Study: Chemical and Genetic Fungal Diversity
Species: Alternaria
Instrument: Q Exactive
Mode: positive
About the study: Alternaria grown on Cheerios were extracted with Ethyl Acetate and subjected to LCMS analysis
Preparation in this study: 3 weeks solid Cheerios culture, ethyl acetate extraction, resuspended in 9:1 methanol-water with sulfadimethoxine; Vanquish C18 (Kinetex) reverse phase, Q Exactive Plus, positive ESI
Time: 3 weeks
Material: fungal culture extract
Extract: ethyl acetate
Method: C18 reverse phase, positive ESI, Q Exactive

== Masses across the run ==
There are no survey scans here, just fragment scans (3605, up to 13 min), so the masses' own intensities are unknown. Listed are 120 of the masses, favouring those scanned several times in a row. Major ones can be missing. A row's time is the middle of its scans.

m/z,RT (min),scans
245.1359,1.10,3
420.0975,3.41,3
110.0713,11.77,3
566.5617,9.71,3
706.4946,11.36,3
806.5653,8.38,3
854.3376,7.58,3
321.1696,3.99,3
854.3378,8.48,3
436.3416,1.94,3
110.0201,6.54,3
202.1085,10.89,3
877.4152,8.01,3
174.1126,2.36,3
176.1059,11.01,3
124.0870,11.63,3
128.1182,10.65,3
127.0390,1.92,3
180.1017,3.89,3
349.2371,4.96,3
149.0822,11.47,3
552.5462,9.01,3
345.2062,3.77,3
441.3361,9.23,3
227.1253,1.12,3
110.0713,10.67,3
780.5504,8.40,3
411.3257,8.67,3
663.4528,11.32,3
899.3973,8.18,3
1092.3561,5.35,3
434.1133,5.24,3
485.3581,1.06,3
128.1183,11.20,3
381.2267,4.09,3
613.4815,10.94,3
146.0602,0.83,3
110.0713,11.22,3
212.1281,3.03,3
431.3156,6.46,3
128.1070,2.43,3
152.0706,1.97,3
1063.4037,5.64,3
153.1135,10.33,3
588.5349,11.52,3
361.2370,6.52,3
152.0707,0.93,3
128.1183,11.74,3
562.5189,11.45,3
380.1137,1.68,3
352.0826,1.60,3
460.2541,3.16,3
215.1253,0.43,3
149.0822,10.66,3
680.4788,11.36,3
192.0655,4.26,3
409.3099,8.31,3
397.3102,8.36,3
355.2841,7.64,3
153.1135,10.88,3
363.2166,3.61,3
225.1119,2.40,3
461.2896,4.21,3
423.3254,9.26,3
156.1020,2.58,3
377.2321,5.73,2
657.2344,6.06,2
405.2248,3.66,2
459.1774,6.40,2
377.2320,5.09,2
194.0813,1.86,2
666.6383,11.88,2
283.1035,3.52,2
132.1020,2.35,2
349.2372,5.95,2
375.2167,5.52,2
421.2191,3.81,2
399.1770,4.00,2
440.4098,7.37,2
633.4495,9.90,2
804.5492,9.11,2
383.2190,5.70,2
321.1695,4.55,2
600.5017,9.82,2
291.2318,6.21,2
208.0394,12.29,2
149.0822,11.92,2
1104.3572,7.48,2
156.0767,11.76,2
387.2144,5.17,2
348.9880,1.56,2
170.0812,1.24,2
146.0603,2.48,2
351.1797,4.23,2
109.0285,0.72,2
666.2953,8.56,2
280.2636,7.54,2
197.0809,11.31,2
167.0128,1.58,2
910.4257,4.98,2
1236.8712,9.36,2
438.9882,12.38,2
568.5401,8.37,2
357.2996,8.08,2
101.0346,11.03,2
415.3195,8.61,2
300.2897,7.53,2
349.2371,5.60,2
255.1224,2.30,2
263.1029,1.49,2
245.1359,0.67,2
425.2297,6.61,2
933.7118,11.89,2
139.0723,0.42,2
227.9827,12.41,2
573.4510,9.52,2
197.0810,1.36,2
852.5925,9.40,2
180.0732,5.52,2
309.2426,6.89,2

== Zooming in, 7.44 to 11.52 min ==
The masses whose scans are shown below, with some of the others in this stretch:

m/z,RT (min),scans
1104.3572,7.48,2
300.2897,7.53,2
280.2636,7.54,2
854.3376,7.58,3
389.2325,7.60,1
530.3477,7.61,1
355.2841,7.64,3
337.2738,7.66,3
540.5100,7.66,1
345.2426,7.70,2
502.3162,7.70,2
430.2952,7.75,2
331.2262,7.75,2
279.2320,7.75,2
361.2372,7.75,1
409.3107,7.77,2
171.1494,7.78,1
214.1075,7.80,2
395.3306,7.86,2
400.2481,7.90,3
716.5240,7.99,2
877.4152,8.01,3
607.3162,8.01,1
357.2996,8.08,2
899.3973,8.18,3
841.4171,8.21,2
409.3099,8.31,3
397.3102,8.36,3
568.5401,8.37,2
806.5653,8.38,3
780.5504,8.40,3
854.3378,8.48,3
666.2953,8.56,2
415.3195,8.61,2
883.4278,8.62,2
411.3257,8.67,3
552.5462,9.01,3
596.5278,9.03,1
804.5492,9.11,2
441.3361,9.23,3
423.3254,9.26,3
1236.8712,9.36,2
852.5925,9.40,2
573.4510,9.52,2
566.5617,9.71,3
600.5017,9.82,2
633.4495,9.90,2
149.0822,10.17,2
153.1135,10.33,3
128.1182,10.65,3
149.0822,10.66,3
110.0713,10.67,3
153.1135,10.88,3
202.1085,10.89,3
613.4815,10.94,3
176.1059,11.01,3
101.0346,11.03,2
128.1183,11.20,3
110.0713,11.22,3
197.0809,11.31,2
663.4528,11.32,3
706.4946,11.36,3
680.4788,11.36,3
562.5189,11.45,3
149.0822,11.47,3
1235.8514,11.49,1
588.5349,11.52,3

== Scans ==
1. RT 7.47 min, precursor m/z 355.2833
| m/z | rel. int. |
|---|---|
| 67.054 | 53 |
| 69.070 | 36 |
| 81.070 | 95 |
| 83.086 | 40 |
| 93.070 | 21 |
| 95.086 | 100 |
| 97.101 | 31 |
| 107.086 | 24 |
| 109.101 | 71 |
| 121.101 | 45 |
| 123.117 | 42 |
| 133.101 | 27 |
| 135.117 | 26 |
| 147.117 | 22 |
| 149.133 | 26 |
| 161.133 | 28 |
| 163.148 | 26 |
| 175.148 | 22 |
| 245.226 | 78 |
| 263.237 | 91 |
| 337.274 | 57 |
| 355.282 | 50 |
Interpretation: C21H38O4, seen as [M+H]+: MG 18:2. Belongs to monoacylglycerol.
Peak formulas, by exact mass:
355.282: precursor
337.274: C21H37O3+ loss of H2O
263.237: C18H31O+ loss of C3H8O3
245.226: C18H29+
175.148: C13H19+
163.148: C12H19+
161.133: C12H17+
149.133: C11H17+
147.117: C11H15+
135.117: C10H15+
133.101: C10H13+
123.117: C9H15+
109.101: C8H13+
107.086: C8H11+
97.101: C7H13+
95.086: C7H11+
93.070: C7H9+
83.086: C6H11+
81.070: C6H9+

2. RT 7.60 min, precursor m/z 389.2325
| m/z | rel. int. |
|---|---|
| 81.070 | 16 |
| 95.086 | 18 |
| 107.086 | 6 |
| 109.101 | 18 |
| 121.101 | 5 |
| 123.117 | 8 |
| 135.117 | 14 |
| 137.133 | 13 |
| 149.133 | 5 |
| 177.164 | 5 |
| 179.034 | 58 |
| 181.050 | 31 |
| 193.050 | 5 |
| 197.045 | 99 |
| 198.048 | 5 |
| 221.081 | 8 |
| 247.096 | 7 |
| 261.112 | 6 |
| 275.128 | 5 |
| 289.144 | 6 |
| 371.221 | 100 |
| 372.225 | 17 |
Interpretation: Ion formula C23H33O5+; adduct and structure open.
Peak formulas, by exact mass:
371.221: C23H31O4+ loss of H2O
289.144: C17H21O4+
275.128: C16H19O4+
261.112: C15H17O4+
247.096: C14H15O4+
221.081: C12H13O4+
197.045: C9H9O5+
193.050: C10H9O4+
181.050: C9H9O4+
179.034: C9H7O4+
177.164: C13H21+
149.133: C11H17+
137.133: C10H17+
135.117: C10H15+
123.117: C9H15+
109.101: C8H13+
107.086: C8H11+
95.086: C7H11+
81.070: C6H9+

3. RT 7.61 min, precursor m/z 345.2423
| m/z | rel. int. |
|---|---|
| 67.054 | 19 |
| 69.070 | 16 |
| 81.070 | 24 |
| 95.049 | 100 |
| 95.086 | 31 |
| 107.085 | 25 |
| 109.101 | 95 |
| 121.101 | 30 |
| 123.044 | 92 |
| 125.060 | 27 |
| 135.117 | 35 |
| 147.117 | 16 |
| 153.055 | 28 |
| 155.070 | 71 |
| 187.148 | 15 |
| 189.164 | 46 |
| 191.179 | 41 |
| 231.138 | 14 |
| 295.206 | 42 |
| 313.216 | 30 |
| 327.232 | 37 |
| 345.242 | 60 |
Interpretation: Ion formula C22H33O3+; adduct and structure open. Class: Prenol lipids.
Peak formulas, by exact mass:
345.242: precursor
327.232: C22H31O2+ loss of H2O
313.216: C21H29O2+ loss of CH4O
295.206: C21H27O+
231.138: C15H19O2+
191.179: C14H23+
189.164: C14H21+
187.148: C14H19+
155.070: C8H11O3+
153.055: C8H9O3+
147.117: C11H15+
135.117: C10H15+
125.060: C7H9O2+
123.044: C7H7O2+
109.101: C8H13+
107.085: C8H11+
95.086: C7H11+
95.049: C6H7O+
81.070: C6H9+
69.070: C5H9+
67.054: C5H7+

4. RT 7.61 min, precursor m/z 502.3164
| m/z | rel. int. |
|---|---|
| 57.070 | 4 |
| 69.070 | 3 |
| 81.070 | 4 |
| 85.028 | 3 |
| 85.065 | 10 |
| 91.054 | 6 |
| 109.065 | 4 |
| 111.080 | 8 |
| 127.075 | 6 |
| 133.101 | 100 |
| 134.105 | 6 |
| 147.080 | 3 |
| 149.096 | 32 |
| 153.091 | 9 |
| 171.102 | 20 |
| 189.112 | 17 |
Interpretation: Level 3: C29H40O6 | [M+NH4]+ | CCCc1ccc(C2OC(C(O)CO)C3OC(c4ccc(CCC)cc4)OC(CCC)C3O2)cc1 or isomer. Class: Benzene and substituted derivatives.
Peak formulas, by exact mass:
189.112: C9H17O4+
171.102: C9H15O3+
153.091: C9H13O2+
149.096: C10H13O+
147.080: C10H11O+
133.101: C10H13+
109.065: C7H9O+
91.054: C7H7+
85.065: C5H9O+

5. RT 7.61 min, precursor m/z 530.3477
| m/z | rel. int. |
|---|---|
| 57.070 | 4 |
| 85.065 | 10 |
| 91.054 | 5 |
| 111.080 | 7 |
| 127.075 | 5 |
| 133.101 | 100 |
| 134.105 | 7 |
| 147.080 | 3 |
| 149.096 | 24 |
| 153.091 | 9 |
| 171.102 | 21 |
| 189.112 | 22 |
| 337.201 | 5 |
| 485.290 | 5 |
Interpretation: Ion formula C31H48NO6+; adduct and structure open. Class: Benzene and substituted derivatives.
Peak formulas, by exact mass:
485.290: C29H41O6+ loss of C2H7N
337.201: C19H29O5+
189.112: C9H17O4+
171.102: C9H15O3+
153.091: C9H13O2+
149.096: C10H13O+
133.101: C10H13+
127.075: C7H11O2+
111.080: C7H11O+
91.054: C7H7+
85.065: C5H9O+

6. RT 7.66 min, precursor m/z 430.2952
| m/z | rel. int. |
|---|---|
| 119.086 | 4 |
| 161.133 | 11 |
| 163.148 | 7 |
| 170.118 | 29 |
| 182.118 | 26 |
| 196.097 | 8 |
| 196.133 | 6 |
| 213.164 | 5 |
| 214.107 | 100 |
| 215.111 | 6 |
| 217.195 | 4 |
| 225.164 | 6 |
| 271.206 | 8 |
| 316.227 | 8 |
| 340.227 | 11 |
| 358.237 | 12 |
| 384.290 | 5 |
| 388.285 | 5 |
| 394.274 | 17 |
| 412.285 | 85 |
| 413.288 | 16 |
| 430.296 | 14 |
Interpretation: C26H39NO4, [M+H]+, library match (level 2). SMILES CCC(C)c1c(O)c(C(=O)C2C3C(C)CC(C)CC3C=CC2C2(C)OC2C)c(O)n1C.
Peak formulas, by exact mass:
430.296: precursor
412.285: C26H38NO3+ loss of H2O
394.274: C26H36NO2+ loss of 2 H2O
388.285: C24H38NO3+ loss of C2H2O
384.290: C25H38NO2+ loss of CH2O2
358.237: C22H32NO3+ (piece *C1C=CC2CC(C)CC(C)C2C1C(=O)c1c(O)c(C(C)CC)n(C)c1O)
340.227: C22H30NO2+ loss of C4H10O2
316.227: C20H30NO2+
225.164: C17H21+
217.195: C16H25+
214.107: C10H16NO4+
213.164: C16H21+
196.133: C11H18NO2+
196.097: C10H14NO3+ (piece *C(=O)c1c(O)c(C(C)CC)n(C)c1O)
182.118: C10H16NO2+
170.118: C9H16NO2+ (piece *c1c(O)c(C(C)CC)n(C)c1O)
163.148: C12H19+
161.133: C12H17+
119.086: C9H11+

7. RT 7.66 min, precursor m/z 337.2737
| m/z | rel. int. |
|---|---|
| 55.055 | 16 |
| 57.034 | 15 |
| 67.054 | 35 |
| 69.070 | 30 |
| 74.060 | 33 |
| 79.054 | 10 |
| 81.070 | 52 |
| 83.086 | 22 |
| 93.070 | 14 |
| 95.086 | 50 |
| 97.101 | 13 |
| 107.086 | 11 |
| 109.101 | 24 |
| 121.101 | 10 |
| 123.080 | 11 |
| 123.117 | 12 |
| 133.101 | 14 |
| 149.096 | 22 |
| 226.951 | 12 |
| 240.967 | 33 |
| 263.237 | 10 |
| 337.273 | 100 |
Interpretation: Ion formula C21H37O3+; adduct and structure open.
Peak formulas, by exact mass:
337.273: precursor
263.237: C18H31O+ loss of C3H6O2
149.096: C10H13O+
133.101: C10H13+
123.117: C9H15+
123.080: C8H11O+
109.101: C8H13+
107.086: C8H11+
97.101: C7H13+
95.086: C7H11+
93.070: C7H9+
83.086: C6H11+
81.070: C6H9+
79.054: C6H7+
69.070: C5H9+
67.054: C5H7+
57.034: C3H5O+
55.055: C4H7+

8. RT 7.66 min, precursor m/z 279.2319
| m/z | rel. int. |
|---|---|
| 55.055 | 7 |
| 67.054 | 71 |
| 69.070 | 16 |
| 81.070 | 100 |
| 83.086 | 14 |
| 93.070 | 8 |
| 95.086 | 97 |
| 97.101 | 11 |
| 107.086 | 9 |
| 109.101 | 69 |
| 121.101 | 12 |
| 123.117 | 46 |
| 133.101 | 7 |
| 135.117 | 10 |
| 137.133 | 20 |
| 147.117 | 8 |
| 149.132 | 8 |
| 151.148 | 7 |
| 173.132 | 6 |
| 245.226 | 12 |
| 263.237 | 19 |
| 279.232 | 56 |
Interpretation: Ion formula C18H31O2+; adduct and structure open. Class: Fatty Acyls.
Peak formulas, by exact mass:
279.232: precursor
151.148: C11H19+
149.132: C11H17+
147.117: C11H15+
137.133: C10H17+
135.117: C10H15+
133.101: C10H13+
123.117: C9H15+
109.101: C8H13+
107.086: C8H11+
97.101: C7H13+
95.086: C7H11+
93.070: C7H9+
83.086: C6H11+
81.070: C6H9+
69.070: C5H9+
67.054: C5H7+
55.055: C4H7+

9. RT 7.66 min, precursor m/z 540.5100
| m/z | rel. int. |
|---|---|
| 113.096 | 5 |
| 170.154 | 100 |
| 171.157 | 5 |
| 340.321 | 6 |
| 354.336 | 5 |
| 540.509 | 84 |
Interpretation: Tentative composition C32H66N3O3+.
Peak formulas, by exact mass:
540.509: precursor
354.336: C22H44NO2+
340.321: C21H42NO2+
170.154: C10H20NO+
113.096: C7H13O+

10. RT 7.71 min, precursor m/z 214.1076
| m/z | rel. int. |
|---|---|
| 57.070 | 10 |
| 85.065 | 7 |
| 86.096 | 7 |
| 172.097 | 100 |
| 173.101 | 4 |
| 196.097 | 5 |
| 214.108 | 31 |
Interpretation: Ion formula C10H16NO4+; adduct and structure open.
Peak formulas, by exact mass:
214.108: precursor
196.097: C10H14NO3+ loss of H2O
172.097: C8H14NO3+ loss of C2H2O
86.096: C5H12N+
85.065: C5H9O+
57.070: C4H9+

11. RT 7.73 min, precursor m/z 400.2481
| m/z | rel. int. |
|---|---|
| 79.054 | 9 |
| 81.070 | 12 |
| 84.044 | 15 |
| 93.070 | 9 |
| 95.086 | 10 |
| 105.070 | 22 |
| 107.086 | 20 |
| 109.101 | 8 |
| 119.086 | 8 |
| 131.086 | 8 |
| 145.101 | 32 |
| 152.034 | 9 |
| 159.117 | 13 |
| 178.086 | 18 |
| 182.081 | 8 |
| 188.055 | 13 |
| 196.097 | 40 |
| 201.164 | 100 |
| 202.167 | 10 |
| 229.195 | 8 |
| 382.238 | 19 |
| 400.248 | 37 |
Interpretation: Formula C24H33NO4, ion [M+H]+. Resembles Altersetin (CC=CC=CC1C=CC2CC(C)CCC2C1(C)C(O)=C1C(=O)C(C(C)O)N=C1O) but not peak for peak; possibly an isomer. The spectrum does not separate it from CC=CC=CC1C=CC2CC(C)CCC2C1(C)C(=O)c1c(O)[nH]c(C(C)O)c1O. Belongs to Organoheterocyclic compounds / Pyrrolines.
Peak formulas, by exact mass:
400.248: precursor
382.238: C24H32NO3+ loss of H2O
201.164: C15H21+
196.097: C10H14NO3+
182.081: C9H12NO3+
178.086: C10H12NO2+
159.117: C12H15+
152.034: C7H6NO3+
145.101: C11H13+
131.086: C10H11+
119.086: C9H11+
109.101: C8H13+
107.086: C8H11+
105.070: C8H9+
95.086: C7H11+
93.070: C7H9+
84.044: C4H6NO+
81.070: C6H9+
79.054: C6H7+

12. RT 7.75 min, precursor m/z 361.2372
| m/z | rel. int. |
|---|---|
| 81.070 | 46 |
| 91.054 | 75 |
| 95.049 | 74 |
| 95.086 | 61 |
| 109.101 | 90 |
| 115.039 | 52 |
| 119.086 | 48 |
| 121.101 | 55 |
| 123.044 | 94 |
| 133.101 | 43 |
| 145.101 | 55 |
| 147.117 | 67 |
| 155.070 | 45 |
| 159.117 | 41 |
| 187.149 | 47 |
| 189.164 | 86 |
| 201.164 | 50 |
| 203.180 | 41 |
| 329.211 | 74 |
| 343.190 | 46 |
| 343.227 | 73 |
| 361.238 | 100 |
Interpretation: Ion formula C22H33O4+; adduct and structure open. Class: Prenol lipids.
Peak formulas, by exact mass:
361.238: precursor
343.227: C22H31O3+ loss of H2O
329.211: C21H29O3+ loss of CH4O
203.180: C15H23+
201.164: C15H21+
189.164: C14H21+
187.149: C14H19+
159.117: C12H15+
155.070: C8H11O3+
147.117: C11H15+
145.101: C11H13+
133.101: C10H13+
123.044: C7H7O2+
119.086: C9H11+
115.039: C5H7O3+
109.101: C8H13+
95.086: C7H11+
95.049: C6H7O+
91.054: C7H7+
81.070: C6H9+

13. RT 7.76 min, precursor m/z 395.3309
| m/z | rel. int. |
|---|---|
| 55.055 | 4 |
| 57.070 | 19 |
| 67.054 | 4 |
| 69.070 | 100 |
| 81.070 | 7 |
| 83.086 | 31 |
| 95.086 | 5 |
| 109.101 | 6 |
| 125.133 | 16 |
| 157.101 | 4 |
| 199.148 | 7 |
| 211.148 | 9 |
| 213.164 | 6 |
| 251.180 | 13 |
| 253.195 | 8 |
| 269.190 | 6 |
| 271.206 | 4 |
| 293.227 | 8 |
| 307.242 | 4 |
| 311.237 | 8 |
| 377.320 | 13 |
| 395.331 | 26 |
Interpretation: Ion formula C28H43O+; adduct and structure open. Class: Steroids and steroid derivatives.
Peak formulas, by exact mass:
395.331: precursor
377.320: C28H41+ loss of H2O
311.237: C22H31O+ loss of C6H12
307.242: C23H31+ loss of C5H12O
293.227: C22H29+
269.190: C19H25O+
253.195: C19H25+
251.180: C19H23+
213.164: C16H21+
211.148: C16H19+
199.148: C15H19+
157.101: C12H13+
125.133: C9H17+
109.101: C8H13+
95.086: C7H11+
83.086: C6H11+
81.070: C6H9+
69.070: C5H9+
67.054: C5H7+
57.070: C4H9+
55.055: C4H7+

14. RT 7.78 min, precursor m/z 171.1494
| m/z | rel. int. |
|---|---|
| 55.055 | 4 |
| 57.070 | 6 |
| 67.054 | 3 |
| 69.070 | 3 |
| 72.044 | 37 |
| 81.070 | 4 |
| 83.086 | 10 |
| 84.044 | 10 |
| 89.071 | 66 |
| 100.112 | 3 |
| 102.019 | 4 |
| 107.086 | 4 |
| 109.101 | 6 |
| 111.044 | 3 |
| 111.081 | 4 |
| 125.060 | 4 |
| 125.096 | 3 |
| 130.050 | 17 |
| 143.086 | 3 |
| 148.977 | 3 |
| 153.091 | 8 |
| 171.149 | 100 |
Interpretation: Likely formula C9H18N2O ([M+H]+, ion C9H19N2O+).
Possible structures for C9H18N2O [M+H]+ (probability):
0.14 3-Cyclohexyl-1,1-dimethylurea, CN(C)C(=O)NC1CCCCC1
0.86 other
Peak formulas, by exact mass:
171.149: precursor
125.096: C8H13O+ loss of CH6N2
111.081: C7H11O+ loss of C2H8N2
109.101: C8H13+ loss of CH6N2O
107.086: C8H11+
89.071: C3H9N2O+ loss of C6H10
84.044: C4H6NO+ loss of C5H13N
83.086: C6H11+ loss of C3H8N2O
81.070: C6H9+ loss of C3H10N2O
72.044: C3H6NO+ loss of C6H13N
69.070: C5H9+
67.054: C5H7+
57.070: C4H9+
55.055: C4H7+

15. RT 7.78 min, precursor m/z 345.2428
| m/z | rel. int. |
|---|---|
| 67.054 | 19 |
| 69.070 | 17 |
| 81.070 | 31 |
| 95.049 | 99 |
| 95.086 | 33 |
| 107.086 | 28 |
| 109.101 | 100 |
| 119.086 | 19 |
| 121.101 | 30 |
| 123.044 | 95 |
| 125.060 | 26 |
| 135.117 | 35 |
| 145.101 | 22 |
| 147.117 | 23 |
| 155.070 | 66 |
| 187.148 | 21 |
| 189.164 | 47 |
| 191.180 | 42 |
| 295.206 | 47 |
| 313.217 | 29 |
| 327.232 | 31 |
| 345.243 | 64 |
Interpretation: Ion formula C22H33O3+; adduct and structure open. Class: Prenol lipids.
Peak formulas, by exact mass:
345.243: precursor
327.232: C22H31O2+ loss of H2O
313.217: C21H29O2+ loss of CH4O
295.206: C21H27O+
191.180: C14H23+
189.164: C14H21+
187.148: C14H19+
155.070: C8H11O3+
147.117: C11H15+
145.101: C11H13+
135.117: C10H15+
125.060: C7H9O2+
123.044: C7H7O2+
119.086: C9H11+
109.101: C8H13+
107.086: C8H11+
95.086: C7H11+
95.049: C6H7O+
81.070: C6H9+
69.070: C5H9+
67.054: C5H7+

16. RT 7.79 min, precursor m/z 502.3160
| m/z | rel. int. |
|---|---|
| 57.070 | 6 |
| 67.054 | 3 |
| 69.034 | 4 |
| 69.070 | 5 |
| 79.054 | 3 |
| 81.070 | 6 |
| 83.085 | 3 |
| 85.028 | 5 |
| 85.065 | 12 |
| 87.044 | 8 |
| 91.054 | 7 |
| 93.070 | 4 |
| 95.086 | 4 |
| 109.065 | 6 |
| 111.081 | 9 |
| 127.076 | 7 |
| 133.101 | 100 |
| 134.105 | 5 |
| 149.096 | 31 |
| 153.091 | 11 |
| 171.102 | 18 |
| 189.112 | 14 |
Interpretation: C29H40O6, [M+NH4]+: CCCc1ccc(C2OC(C(O)CO)C3OC(c4ccc(CCC)cc4)OC(CCC)C3O2)cc1 or an isomer (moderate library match). Belongs to Benzene and substituted derivatives.
Peak formulas, by exact mass:
189.112: C9H17O4+
171.102: C9H15O3+
153.091: C9H13O2+
149.096: C10H13O+
133.101: C10H13+
109.065: C7H9O+
91.054: C7H7+
85.065: C5H9O+
79.054: C6H7+

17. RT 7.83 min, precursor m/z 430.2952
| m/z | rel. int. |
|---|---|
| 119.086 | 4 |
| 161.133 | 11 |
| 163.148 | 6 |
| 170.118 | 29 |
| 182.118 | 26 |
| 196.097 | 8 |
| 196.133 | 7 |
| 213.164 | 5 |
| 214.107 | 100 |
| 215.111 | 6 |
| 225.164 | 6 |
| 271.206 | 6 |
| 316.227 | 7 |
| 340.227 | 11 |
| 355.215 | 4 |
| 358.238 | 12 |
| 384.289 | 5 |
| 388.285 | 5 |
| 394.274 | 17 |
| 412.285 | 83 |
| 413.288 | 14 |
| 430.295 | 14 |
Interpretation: C26H39NO4, [M+H]+, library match (level 2). SMILES CCC(C)c1c(O)c(C(=O)C2C3C(C)CC(C)CC3C=CC2C2(C)OC2C)c(O)n1C.
Peak formulas, by exact mass:
430.295: precursor
412.285: C26H38NO3+ loss of H2O
394.274: C26H36NO2+ loss of 2 H2O
388.285: C24H38NO3+ loss of C2H2O
384.289: C25H38NO2+ loss of CH2O2
358.238: C22H32NO3+ (piece *C1C=CC2CC(C)CC(C)C2C1C(=O)c1c(O)c(C(C)CC)n(C)c1O)
340.227: C22H30NO2+ loss of C4H10O2
316.227: C20H30NO2+
225.164: C17H21+
214.107: C10H16NO4+
213.164: C16H21+
196.133: C11H18NO2+
196.097: C10H14NO3+ (piece *C(=O)c1c(O)c(C(C)CC)n(C)c1O)
182.118: C10H16NO2+
170.118: C9H16NO2+ (piece *c1c(O)c(C(C)CC)n(C)c1O)
163.148: C12H19+
161.133: C12H17+
119.086: C9H11+

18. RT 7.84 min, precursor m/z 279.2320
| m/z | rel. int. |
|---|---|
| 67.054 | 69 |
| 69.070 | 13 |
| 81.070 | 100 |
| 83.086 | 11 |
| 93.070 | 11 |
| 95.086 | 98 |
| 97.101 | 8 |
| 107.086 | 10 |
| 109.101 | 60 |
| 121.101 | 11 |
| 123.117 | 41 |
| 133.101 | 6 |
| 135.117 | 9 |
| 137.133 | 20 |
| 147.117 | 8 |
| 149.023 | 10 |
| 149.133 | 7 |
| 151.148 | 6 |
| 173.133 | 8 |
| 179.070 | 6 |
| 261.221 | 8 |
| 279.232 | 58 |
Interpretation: Ion formula C18H31O2+; adduct and structure open. Class: Fatty Acyls.
Peak formulas, by exact mass:
279.232: precursor
261.221: C18H29O+ loss of H2O
151.148: C11H19+
149.133: C11H17+
147.117: C11H15+
137.133: C10H17+
135.117: C10H15+
133.101: C10H13+
123.117: C9H15+
109.101: C8H13+
107.086: C8H11+
97.101: C7H13+
95.086: C7H11+
93.070: C7H9+
83.086: C6H11+
81.070: C6H9+
69.070: C5H9+
67.054: C5H7+

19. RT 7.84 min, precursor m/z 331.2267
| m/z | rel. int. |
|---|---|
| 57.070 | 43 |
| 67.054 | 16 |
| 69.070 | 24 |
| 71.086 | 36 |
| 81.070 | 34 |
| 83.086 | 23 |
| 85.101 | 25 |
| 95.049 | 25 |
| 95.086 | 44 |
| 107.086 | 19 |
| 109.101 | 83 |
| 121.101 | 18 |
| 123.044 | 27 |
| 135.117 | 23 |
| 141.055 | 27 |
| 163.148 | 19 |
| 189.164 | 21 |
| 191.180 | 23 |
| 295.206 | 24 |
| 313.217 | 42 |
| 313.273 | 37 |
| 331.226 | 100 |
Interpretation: Ion formula C21H31O3+; adduct and structure open. Class: Prenol lipids.
Peak formulas, by exact mass:
331.226: precursor
313.217: C21H29O2+ loss of H2O
295.206: C21H27O+ loss of 2 H2O
191.180: C14H23+
189.164: C14H21+
163.148: C12H19+
141.055: C7H9O3+
135.117: C10H15+
123.044: C7H7O2+
109.101: C8H13+
107.086: C8H11+
95.086: C7H11+
95.049: C6H7O+
85.101: C6H13+
83.086: C6H11+
81.070: C6H9+
71.086: C5H11+
69.070: C5H9+
67.054: C5H7+
57.070: C4H9+

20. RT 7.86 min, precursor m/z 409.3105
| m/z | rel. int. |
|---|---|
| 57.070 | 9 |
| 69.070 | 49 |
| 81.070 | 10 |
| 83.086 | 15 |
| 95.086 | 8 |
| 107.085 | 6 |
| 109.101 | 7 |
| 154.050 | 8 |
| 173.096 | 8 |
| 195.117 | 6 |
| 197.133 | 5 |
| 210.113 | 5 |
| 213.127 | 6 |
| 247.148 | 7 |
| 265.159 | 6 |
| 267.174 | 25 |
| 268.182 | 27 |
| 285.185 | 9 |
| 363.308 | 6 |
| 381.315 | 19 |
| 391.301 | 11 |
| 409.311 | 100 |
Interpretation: Tentative composition C28H41O2+.
Peak formulas, by exact mass:
409.311: precursor
391.301: C28H39O+ loss of H2O
381.315: C27H41O+ loss of CO
285.185: C19H25O2+
268.182: C19H24O+•
267.174: C19H23O+
265.159: C19H21O+
213.127: C15H17O+
197.133: C15H17+
195.117: C15H15+
173.096: C12H13O+
109.101: C8H13+
107.085: C8H11+
95.086: C7H11+
83.086: C6H11+
81.070: C6H9+
69.070: C5H9+
57.070: C4H9+

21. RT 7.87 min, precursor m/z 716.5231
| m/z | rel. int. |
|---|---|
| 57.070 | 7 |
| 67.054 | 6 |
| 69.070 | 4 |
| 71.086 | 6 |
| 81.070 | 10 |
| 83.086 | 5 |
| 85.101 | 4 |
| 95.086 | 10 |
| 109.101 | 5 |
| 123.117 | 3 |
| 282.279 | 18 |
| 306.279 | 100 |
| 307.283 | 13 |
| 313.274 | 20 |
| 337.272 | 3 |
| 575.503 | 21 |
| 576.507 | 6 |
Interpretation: [M+H]+ of PE 34:2, C39H74NO8P.
Peak formulas, by exact mass:
575.503: C37H67O4+
313.274: C19H37O3+
306.279: C20H36NO+
282.279: C18H36NO+
109.101: C8H13+
95.086: C7H11+
85.101: C6H13+
83.086: C6H11+
81.070: C6H9+
71.086: C5H11+
67.054: C5H7+
57.070: C4H9+

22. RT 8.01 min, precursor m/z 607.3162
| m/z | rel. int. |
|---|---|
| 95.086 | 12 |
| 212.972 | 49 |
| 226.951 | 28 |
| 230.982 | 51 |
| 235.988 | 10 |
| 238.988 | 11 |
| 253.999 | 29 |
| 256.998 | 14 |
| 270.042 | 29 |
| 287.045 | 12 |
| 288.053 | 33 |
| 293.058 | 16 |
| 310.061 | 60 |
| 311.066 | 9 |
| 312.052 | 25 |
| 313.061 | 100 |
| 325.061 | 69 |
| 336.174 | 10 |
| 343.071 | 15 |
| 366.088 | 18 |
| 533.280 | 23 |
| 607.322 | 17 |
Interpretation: By mass alone: 95.086 C7H11+. Tentative formulas, best first: C30H47N4O7S+, score 0.15.

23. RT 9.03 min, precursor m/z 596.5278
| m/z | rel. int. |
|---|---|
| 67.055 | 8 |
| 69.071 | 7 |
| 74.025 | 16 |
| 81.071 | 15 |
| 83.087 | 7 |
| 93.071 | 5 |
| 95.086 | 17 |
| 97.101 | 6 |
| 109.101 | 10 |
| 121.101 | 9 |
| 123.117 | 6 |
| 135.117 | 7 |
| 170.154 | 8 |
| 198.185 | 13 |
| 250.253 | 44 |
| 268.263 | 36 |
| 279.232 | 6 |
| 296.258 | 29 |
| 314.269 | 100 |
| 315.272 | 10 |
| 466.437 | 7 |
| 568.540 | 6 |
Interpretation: By mass alone: 170.154 C10H20NO+, 135.117 C10H15+, 123.117 C9H15+, 109.101 C8H13+, 97.101 C7H13+, 95.086 C7H11+.

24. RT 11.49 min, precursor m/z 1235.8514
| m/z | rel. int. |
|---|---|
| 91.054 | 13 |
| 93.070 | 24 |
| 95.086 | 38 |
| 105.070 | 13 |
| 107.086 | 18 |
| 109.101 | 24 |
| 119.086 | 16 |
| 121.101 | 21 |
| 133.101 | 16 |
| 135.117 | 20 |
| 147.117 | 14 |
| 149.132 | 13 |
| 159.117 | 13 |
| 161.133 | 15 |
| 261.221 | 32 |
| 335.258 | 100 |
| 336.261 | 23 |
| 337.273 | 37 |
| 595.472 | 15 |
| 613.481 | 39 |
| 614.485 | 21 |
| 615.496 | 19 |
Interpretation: By mass alone: 161.133 C12H17+, 159.117 C12H15+, 149.132 C11H17+, 147.117 C11H15+, 135.117 C10H15+, 133.101 C10H13+, 119.086 C9H11+, 109.101 C8H13+, 107.086 C8H11+, 105.070 C8H9+, 95.086 C7H11+, 93.070 C7H9+, 91.054 C7H7+.

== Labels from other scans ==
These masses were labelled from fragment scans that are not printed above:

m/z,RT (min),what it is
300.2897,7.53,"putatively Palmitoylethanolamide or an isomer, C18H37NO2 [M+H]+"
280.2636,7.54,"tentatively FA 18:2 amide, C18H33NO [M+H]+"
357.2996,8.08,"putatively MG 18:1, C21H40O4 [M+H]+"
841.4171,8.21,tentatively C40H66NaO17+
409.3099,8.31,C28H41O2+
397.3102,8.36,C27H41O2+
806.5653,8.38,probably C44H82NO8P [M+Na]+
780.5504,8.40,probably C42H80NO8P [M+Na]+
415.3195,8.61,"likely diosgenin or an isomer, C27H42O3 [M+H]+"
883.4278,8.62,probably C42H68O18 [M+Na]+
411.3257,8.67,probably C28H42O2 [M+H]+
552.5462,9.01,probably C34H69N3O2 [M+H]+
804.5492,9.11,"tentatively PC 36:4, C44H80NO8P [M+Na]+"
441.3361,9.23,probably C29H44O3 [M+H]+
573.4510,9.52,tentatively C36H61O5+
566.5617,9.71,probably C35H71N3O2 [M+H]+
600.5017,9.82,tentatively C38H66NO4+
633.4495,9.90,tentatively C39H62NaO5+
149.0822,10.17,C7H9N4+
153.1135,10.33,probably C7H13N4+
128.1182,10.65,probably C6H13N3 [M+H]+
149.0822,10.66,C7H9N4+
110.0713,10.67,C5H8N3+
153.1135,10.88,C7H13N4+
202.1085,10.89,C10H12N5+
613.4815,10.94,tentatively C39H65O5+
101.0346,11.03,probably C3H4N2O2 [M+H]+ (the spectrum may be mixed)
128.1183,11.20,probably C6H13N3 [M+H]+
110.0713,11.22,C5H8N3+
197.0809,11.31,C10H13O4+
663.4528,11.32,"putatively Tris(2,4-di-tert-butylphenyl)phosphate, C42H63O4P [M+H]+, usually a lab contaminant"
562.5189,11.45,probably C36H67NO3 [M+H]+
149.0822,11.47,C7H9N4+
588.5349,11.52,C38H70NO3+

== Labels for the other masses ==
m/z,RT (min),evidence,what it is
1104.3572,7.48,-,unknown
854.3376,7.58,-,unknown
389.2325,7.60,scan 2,C23H33O5+
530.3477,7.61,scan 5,C31H48NO6+
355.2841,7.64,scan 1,"putatively MG 18:2, C21H38O4 [M+H]+"
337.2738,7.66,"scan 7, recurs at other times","C21H37O3+ (perhaps background, or a peak's tail)"
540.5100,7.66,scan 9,tentatively C32H66N3O3+
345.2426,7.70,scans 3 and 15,C22H33O3+
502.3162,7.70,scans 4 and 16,"tentatively CCCc1ccc(C2OC(C(O)CO)C3OC(c4ccc(CCC)cc4)OC(CCC)C3O2)cc1 or an isomer, C29H40O6 [M+NH4]+"
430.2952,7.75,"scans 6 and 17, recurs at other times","putatively CCC(C)c1c(O)c(C(=O)C2C3C(C)CC(C)CC3C=CC2C2(C)OC2C)c(O)n1C, C26H39NO4 [M+H]+ (perhaps background, or a peak's tail)"
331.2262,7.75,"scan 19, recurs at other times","C21H31O3+ (perhaps background, or a peak's tail)"
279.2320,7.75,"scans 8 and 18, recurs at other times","C18H31O2+ (perhaps background, or a peak's tail)"
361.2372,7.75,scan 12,C22H33O4+
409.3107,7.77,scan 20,tentatively C28H41O2+
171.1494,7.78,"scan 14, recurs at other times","probably C9H18N2O [M+H]+ (perhaps background, or a peak's tail)"
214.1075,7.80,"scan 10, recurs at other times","C10H16NO4+ (perhaps background, or a peak's tail)"
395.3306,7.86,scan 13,C28H43O+
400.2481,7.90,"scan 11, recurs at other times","tentatively Altersetin or an isomer, C24H33NO4 [M+H]+ (perhaps background, or a peak's tail)"
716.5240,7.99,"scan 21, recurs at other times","PE 34:2, C39H74NO8P [M+H]+ (perhaps background, or a peak's tail)"
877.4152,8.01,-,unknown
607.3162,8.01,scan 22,unknown
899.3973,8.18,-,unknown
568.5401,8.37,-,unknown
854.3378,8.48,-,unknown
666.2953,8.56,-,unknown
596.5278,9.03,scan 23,unknown
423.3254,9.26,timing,probably [M+H-H2O]+ of the molecule that gives 441.3361 (C29H44O3)
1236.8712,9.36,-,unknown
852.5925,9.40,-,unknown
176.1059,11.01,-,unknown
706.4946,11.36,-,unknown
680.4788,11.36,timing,"probably [M+NH4]+ of the molecule that gives 663.4528 (putatively Tris(2,4-di-tert-butylphenyl)phosphate), usually a lab contaminant"
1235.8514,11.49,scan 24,unknown

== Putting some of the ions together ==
- At 9.23 min, 2 masses probably come from one molecule, C29H44O3: 441.3361 [M+H]+ and 423.3254 [M+H-H2O]+.
- At 11.32 min, 2 masses probably come from one molecule, putatively Tris(2,4-di-tert-butylphenyl)phosphate (C42H63O4P), usually a lab contaminant: 663.4528 [M+H]+ and 680.4788 [M+NH4]+.